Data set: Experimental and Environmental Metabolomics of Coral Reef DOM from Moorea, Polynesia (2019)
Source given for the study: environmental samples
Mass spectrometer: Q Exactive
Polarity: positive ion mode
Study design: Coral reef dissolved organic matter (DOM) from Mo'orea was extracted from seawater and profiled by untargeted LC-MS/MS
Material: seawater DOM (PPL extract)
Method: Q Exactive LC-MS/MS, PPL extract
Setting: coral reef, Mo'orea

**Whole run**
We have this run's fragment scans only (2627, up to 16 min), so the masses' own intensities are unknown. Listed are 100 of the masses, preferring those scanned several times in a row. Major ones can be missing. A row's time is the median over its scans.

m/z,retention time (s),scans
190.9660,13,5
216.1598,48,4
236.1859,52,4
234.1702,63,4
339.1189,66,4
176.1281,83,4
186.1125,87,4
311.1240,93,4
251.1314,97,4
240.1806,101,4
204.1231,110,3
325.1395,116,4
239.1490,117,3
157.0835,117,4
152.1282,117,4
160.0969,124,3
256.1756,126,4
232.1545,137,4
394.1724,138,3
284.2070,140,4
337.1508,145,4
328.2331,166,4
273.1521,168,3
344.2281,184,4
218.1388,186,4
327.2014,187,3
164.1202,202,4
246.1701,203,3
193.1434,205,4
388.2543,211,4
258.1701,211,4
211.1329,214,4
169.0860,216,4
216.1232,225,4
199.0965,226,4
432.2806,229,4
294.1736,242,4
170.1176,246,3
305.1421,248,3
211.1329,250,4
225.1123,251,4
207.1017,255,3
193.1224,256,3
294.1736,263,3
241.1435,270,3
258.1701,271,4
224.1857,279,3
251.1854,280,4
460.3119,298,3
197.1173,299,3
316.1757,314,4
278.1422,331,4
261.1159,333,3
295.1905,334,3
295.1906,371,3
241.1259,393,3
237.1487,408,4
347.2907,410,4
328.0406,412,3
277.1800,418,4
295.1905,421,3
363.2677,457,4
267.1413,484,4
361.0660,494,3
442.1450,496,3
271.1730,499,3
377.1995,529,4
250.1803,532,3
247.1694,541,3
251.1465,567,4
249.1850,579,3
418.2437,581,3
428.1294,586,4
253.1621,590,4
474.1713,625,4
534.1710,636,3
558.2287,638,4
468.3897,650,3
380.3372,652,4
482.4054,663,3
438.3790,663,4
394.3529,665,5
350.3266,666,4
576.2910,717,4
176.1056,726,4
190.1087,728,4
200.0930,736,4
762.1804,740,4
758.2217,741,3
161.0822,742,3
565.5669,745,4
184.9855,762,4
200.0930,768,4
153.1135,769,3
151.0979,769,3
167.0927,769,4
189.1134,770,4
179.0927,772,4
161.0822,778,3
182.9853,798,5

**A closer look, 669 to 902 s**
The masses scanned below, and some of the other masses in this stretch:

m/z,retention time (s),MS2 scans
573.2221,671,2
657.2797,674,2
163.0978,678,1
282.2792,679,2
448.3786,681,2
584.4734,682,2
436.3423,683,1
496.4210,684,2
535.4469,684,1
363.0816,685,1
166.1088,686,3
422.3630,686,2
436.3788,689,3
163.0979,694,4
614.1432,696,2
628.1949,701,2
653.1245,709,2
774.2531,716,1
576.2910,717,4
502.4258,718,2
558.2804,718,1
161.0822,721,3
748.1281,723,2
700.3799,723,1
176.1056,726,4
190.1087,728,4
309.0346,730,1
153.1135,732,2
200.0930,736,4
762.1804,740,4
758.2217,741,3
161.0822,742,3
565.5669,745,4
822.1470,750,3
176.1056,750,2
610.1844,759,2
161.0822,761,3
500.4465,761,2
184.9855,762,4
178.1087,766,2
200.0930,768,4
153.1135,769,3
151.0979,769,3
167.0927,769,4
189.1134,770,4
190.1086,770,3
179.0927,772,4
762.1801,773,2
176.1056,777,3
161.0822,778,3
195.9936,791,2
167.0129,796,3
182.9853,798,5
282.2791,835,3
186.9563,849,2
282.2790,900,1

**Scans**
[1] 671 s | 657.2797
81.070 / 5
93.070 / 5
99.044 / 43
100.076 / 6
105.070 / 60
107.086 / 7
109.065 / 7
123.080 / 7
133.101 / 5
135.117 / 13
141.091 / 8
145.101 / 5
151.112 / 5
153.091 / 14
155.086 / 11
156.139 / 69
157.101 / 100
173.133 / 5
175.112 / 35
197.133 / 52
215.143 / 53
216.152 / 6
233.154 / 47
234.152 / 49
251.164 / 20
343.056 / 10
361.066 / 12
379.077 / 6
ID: Low-mass fragments fit 157.101 C12H13+, 156.139 C9H18NO+, 155.086 C12H11+, 153.091 C9H13O2+, 145.101 C11H13+, 141.091 C8H13O2+, 135.117 C10H15+, 109.065 C7H9O+, 107.086 C8H11+, 105.070 C8H9+, 100.076 C5H10NO+, 99.044 C5H7O2+. No confident formula. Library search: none.

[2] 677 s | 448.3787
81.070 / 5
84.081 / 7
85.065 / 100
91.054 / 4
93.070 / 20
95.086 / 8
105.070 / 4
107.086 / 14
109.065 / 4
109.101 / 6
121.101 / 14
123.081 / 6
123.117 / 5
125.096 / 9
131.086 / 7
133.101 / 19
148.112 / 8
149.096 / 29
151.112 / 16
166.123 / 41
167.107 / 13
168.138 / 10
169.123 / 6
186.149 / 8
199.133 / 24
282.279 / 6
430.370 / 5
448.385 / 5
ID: The ion is C28H50NO3+.
Fragment ions: 282.279: C18H36NO+ | 199.133: C11H19O3+ | 186.149: C10H20NO2+ | 169.123: C10H17O2+ | 168.138: C10H18NO+ | 167.107: C10H15O2+ | 166.123: C10H16NO+ | 151.112: C10H15O+ | 149.096: C10H13O+ | 148.112: C10H14N+ | 133.101: C10H13+ | 131.086: C10H11+ | 125.096: C8H13O+ | 123.117: C9H15+ | 109.101: C8H13+ | 109.065: C7H9O+ | 107.086: C8H11+ | 95.086: C7H11+ | 93.070: C7H9+ | 85.065: C5H9O+ | 84.081: C5H10N+ | 81.070: C6H9+

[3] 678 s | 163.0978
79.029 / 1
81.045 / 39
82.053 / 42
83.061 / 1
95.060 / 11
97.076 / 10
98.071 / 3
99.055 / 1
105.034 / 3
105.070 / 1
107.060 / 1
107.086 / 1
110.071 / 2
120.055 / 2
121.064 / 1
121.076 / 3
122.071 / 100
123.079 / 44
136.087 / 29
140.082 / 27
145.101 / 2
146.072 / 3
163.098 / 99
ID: The ion is C8H11N4+.
Fragment ions: 163.098: precursor | 136.087: C7H10N3+ | 122.071: C6H8N3+ | 97.076: C5H9N2+ | 95.060: C5H7N2+ | 81.045: C4H5N2+

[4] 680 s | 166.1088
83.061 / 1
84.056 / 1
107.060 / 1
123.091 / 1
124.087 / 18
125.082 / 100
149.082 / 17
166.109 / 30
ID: The ion is C7H12N5+.
Fragment ions: 166.109: precursor | 149.082: C7H9N4+ | 125.082: C5H9N4+ | 124.087: C6H10N3+

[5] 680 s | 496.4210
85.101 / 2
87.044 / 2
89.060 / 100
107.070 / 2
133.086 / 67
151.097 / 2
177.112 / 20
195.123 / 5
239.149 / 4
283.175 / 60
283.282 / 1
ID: C26H58NO7+; most likely C26H54O7 as [M+NH4]+. No structure assigned.
Fragment ions: 283.175: C12H27O7+ | 239.149: C10H23O6+ | 195.123: C8H19O5+

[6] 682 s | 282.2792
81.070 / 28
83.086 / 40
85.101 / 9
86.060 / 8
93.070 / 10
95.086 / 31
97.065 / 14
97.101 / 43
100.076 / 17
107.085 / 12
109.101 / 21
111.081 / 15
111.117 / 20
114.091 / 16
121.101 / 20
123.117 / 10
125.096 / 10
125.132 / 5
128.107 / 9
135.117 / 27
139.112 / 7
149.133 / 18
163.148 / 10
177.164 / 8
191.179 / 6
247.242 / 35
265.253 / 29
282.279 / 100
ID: The ion is C18H36NO+.
Fragment ions: 282.279: precursor | 265.253: C18H33O+ | 247.242: C18H31+ | 149.133: C11H17+ | 139.112: C9H15O+ | 135.117: C10H15+ | 128.107: C7H14NO+ | 125.132: C9H17+ | 125.096: C8H13O+ | 123.117: C9H15+ | 114.091: C6H12NO+ | 111.117: C8H15+ | 111.081: C7H11O+ | 109.101: C8H13+ | 107.085: C8H11+ | 100.076: C5H10NO+ | 97.101: C7H13+ | 97.065: C6H9O+ | 95.086: C7H11+ | 93.070: C7H9+ | 86.060: C4H8NO+ | 85.101: C6H13+ | 83.086: C6H11+ | 81.070: C6H9+

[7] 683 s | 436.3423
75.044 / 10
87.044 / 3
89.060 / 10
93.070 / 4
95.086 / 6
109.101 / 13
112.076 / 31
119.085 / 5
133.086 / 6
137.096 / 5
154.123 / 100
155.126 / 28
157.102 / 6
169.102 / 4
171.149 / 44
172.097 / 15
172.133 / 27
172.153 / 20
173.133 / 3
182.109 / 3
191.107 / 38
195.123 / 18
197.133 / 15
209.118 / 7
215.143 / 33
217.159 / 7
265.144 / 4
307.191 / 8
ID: Ion formula probably C26H46NO4+.
Fragment ions: 307.191: C18H27O4+ | 217.159: C15H21O+ | 215.143: C15H19O+ | 209.118: C12H17O3+ | 197.133: C15H17+ | 191.107: C12H15O2+ | 172.133: C9H18NO2+ | 172.097: C8H14NO3+ | 169.102: C13H13+ | 157.102: C12H13+ | 154.123: C9H16NO+ | 137.096: C9H13O+ | 119.085: C9H11+ | 112.076: C6H10NO+ | 109.101: C8H13+ | 95.086: C7H11+ | 75.044: C3H7O2+
Chance of each structure for C26H42O4 [M+NH4]+: Maxacalcitol, C=C1C(=CC=C2CCCC3(C)C2CCC3C(C)OCCC(C)(C)O)CC(O)CC1O, p=9% | C=C1C(=CC=C2CCCC3(C)C2CCC3C(C)COCC(C)(C)O)CC(O)CC1O, p=3% | something else, p=88%

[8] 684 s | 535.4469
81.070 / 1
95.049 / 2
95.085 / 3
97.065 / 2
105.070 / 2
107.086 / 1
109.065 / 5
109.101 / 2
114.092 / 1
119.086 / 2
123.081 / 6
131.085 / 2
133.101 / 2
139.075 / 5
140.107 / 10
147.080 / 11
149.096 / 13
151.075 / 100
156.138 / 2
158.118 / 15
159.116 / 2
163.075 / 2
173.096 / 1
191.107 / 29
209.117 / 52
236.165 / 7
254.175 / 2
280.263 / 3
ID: Candidate ion formulas, none certain: C32H59N2O4+, score 0.86. If C32H59N2O4+: fragment formulas: 236.165 C14H22NO2+, 209.117 C12H17O3+, 191.107 C12H15O2+, 158.118 C8H16NO2+, 151.075 C9H11O2+, 149.096 C10H13O+, 147.080 C10H11O+, 140.107 C8H14NO+, 139.075 C8H11O2+, 109.065 C7H9O+. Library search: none.

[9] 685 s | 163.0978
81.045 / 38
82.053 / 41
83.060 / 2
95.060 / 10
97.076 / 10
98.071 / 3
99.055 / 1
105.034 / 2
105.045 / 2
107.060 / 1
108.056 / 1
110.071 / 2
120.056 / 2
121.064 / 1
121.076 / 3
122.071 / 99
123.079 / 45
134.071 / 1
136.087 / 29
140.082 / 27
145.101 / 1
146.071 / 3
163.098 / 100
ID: The ion is C8H11N4+.
Fragment ions: 163.098: precursor | 136.087: C7H10N3+ | 122.071: C6H8N3+ | 97.076: C5H9N2+ | 95.060: C5H7N2+ | 81.045: C4H5N2+

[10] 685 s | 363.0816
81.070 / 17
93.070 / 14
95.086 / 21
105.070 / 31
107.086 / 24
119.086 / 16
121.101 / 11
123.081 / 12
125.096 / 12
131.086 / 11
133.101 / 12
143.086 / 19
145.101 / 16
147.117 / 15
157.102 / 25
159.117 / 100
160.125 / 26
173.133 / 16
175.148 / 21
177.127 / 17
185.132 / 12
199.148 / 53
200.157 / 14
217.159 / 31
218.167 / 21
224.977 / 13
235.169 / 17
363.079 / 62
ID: Low-mass fragments fit 159.117 C12H15+, 157.102 C12H13+, 147.117 C11H15+, 145.101 C11H13+, 143.086 C11H11+, 133.101 C10H13+, 131.086 C10H11+, 125.096 C8H13O+, 119.086 C9H11+, 107.086 C8H11+, 105.070 C8H9+, 95.086 C7H11+, 93.070 C7H9+, 81.070 C6H9+. No confident formula. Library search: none.

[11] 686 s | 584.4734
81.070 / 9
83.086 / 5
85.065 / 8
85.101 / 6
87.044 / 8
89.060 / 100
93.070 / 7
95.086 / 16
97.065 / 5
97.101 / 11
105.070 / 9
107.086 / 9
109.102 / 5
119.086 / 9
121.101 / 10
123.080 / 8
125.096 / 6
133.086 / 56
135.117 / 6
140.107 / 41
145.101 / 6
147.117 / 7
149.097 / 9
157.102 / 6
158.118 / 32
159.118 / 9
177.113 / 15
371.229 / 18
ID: The ion is C30H66NO9+.
Fragment ions: 371.229: C16H35O9+ | 177.113: C8H17O4+ | 159.118: C12H15+ | 158.118: C8H16NO2+ | 157.102: C12H13+ | 149.097: C10H13O+ | 147.117: C11H15+ | 145.101: C11H13+ | 135.117: C10H15+ | 133.086: C6H13O3+ | 125.096: C8H13O+ | 119.086: C9H11+ | 109.102: C8H13+ | 107.086: C8H11+ | 105.070: C8H9+ | 97.101: C7H13+ | 97.065: C6H9O+ | 95.086: C7H11+ | 93.070: C7H9+ | 89.060: C4H9O2+ | 87.044: C4H7O2+ | 85.101: C6H13+ | 85.065: C5H9O+ | 83.086: C6H11+ | 81.070: C6H9+

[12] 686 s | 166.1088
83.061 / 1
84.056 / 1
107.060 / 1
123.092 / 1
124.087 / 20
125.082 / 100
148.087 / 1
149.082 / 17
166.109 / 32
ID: The ion is C7H12N5+.
Fragment ions: 166.109: precursor | 149.082: C7H9N4+ | 125.082: C5H9N4+ | 124.087: C6H10N3+

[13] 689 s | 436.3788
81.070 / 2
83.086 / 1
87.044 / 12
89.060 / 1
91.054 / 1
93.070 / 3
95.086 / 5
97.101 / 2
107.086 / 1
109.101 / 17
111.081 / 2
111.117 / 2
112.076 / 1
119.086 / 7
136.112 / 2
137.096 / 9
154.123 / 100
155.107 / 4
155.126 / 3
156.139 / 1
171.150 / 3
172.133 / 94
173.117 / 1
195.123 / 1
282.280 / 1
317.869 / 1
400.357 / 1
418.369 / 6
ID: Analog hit: FA 18:1 amide of gamma-aminobutyric acid | [M+H]+ | delta +68.0626 | +C5H8. 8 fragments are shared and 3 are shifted. Likely C27H49NO3, observed as [M+H]+. The link is tentative.
Fragment ions: 172.133: C9H18NO2+ | 155.107: C9H15O2+ | 154.123: C9H16NO+ | 111.117: C8H15+ | 111.081: C7H11O+ | 109.101: C8H13+ | 107.086: C8H11+ | 97.101: C7H13+ | 95.086: C7H11+ | 93.070: C7H9+ | 91.054: C7H7+ | 87.044: C4H7O2+ | 83.086: C6H11+ | 81.070: C6H9+

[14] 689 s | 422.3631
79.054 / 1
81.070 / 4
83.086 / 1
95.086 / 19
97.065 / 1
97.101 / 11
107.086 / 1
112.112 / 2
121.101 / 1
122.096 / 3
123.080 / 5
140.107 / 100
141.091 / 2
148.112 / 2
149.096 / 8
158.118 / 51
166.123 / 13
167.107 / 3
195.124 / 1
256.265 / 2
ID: Level 3: related to FA 18:1 amide of gamma-aminobutyric acid, with +C4H6 (+54.0470 Da). 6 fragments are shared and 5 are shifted. Ion C26H48NO3+, neutral C26H47NO3. The formula is firmer than the structure.
Fragment ions: 158.118: C8H16NO2+ | 141.091: C8H13O2+ | 140.107: C8H14NO+ | 107.086: C8H11+ | 97.101: C7H13+ | 95.086: C7H11+ | 83.086: C6H11+ | 81.070: C6H9+ | 79.054: C6H7+

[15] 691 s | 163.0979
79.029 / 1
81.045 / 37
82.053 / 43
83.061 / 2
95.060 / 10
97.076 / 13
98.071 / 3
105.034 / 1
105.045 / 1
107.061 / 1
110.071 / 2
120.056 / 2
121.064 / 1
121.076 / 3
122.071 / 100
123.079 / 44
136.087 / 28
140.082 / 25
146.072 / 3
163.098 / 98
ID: The ion is C8H11N4+.
Fragment ions: 163.098: precursor | 136.087: C7H10N3+ | 122.071: C6H8N3+ | 97.076: C5H9N2+ | 95.060: C5H7N2+ | 81.045: C4H5N2+

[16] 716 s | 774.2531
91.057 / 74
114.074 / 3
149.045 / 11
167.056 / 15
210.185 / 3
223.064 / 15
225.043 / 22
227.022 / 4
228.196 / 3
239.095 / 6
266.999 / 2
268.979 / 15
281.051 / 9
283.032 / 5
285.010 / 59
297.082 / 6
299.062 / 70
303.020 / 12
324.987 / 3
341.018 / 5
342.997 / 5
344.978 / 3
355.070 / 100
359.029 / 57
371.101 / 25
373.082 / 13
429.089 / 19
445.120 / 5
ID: Reads as siloxane background ion.

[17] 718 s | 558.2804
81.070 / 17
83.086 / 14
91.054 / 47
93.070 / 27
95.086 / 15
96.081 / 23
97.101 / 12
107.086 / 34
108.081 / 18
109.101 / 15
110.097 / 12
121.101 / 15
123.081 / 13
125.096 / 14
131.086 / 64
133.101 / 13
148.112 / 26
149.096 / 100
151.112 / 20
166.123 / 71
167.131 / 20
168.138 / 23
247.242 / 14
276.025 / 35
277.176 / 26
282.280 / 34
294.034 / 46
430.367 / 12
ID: Low-mass fragments fit 168.138 C10H18NO+, 166.123 C10H16NO+, 151.112 C10H15O+, 149.096 C10H13O+, 148.112 C10H14N+, 133.101 C10H13+, 131.086 C10H11+, 125.096 C8H13O+, 110.097 C7H12N+, 109.101 C8H13+, 108.081 C7H10N+, 107.086 C8H11+, 97.101 C7H13+, 96.081 C6H10N+, 95.086 C7H11+, 93.070 C7H9+, 91.054 C7H7+, 83.086 C6H11+, 81.070 C6H9+. No confident formula. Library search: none.

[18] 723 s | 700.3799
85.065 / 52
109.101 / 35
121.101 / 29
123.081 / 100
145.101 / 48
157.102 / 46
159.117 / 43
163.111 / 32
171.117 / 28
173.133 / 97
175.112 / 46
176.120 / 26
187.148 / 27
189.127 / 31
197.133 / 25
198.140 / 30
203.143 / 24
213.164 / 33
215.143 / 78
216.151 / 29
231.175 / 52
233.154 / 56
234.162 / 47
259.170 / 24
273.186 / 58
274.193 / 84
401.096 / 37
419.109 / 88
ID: Low-mass fragments fit 173.133 C13H17+, 171.117 C13H15+, 163.111 C11H15O+, 159.117 C12H15+, 145.101 C11H13+, 109.101 C8H13+, 85.065 C5H9O+. Candidate ion formulas, none certain: C33H60NNaO11P+, score 0.09. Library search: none.

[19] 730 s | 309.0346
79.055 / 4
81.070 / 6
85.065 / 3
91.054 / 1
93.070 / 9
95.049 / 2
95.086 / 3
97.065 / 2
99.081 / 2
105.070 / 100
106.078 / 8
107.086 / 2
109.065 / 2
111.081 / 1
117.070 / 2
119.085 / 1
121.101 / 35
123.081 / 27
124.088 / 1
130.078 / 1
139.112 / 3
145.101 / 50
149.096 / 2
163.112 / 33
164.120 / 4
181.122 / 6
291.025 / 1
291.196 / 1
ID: Low-mass fragments fit 105.070 C8H9+, 93.070 C7H9+, 81.070 C6H9+. Candidate ion formulas, none certain: C12H14BrN4O+, score 0.49; C15H14ClO3S+, score 0.12. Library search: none.

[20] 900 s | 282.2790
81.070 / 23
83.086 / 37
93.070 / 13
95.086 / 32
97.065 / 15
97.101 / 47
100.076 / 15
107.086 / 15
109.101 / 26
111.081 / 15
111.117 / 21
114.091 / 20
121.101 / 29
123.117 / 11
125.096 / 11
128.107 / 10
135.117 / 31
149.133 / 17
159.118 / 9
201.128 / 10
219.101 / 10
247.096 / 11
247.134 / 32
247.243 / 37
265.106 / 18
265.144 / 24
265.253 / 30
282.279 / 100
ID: Tentatively the lipid FA 18:1 amide (C18H35NO, [M+H]+).
Fragment ions: 282.279: precursor | 265.253: C18H33O+ | 247.243: C18H31+ | 149.133: C11H17+ | 135.117: C10H15+ | 128.107: C7H14NO+ | 125.096: C8H13O+ | 123.117: C9H15+ | 114.091: C6H12NO+ | 111.117: C8H15+ | 111.081: C7H11O+ | 109.101: C8H13+ | 107.086: C8H11+ | 100.076: C5H10NO+ | 97.101: C7H13+ | 97.065: C6H9O+ | 95.086: C7H11+ | 93.070: C7H9+ | 83.086: C6H11+ | 81.070: C6H9+

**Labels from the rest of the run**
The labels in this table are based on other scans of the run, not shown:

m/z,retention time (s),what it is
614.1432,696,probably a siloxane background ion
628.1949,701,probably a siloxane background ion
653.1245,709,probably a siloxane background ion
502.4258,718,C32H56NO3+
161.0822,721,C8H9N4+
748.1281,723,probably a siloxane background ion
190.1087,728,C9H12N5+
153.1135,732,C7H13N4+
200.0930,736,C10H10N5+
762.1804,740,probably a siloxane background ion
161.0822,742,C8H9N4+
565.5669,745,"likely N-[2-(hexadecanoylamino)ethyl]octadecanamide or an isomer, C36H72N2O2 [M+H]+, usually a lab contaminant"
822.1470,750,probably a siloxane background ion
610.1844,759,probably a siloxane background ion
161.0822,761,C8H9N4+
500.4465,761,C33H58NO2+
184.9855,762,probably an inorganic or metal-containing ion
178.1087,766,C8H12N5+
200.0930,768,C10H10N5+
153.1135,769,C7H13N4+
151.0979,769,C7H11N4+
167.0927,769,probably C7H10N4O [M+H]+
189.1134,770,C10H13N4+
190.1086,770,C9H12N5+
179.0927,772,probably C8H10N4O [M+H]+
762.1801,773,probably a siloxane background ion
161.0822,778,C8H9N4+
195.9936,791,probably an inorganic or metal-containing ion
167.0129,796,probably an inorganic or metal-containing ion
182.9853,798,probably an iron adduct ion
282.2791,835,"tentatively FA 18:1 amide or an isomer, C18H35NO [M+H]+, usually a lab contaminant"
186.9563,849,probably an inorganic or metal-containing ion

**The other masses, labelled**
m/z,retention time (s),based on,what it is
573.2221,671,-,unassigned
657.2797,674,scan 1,unassigned
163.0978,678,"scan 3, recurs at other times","C8H11N4+ (perhaps background, or a peak's tail)"
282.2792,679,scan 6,C18H36NO+
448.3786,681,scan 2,C28H50NO3+
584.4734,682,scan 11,"C30H66NO9+, in a PEG-type series, so probably a contaminant"
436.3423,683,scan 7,tentatively C26H46NO4+
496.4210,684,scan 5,"probably C26H54O7 [M+NH4]+, in a PEG-type series, so probably a contaminant"
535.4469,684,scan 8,unassigned
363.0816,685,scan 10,unassigned
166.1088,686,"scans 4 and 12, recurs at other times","C7H12N5+ (perhaps background, or a peak's tail)"
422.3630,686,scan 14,C26H48NO3+
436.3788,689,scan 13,probably C27H49NO3 [M+H]+
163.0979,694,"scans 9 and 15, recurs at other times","C8H11N4+ (perhaps background, or a peak's tail)"
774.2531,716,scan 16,probably a siloxane background ion
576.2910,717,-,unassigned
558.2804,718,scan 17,unassigned
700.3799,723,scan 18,unassigned
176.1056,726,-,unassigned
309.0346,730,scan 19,unassigned
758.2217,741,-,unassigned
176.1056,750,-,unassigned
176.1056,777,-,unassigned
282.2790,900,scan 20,"tentatively FA 18:1 amide, C18H35NO [M+H]+, usually a lab contaminant"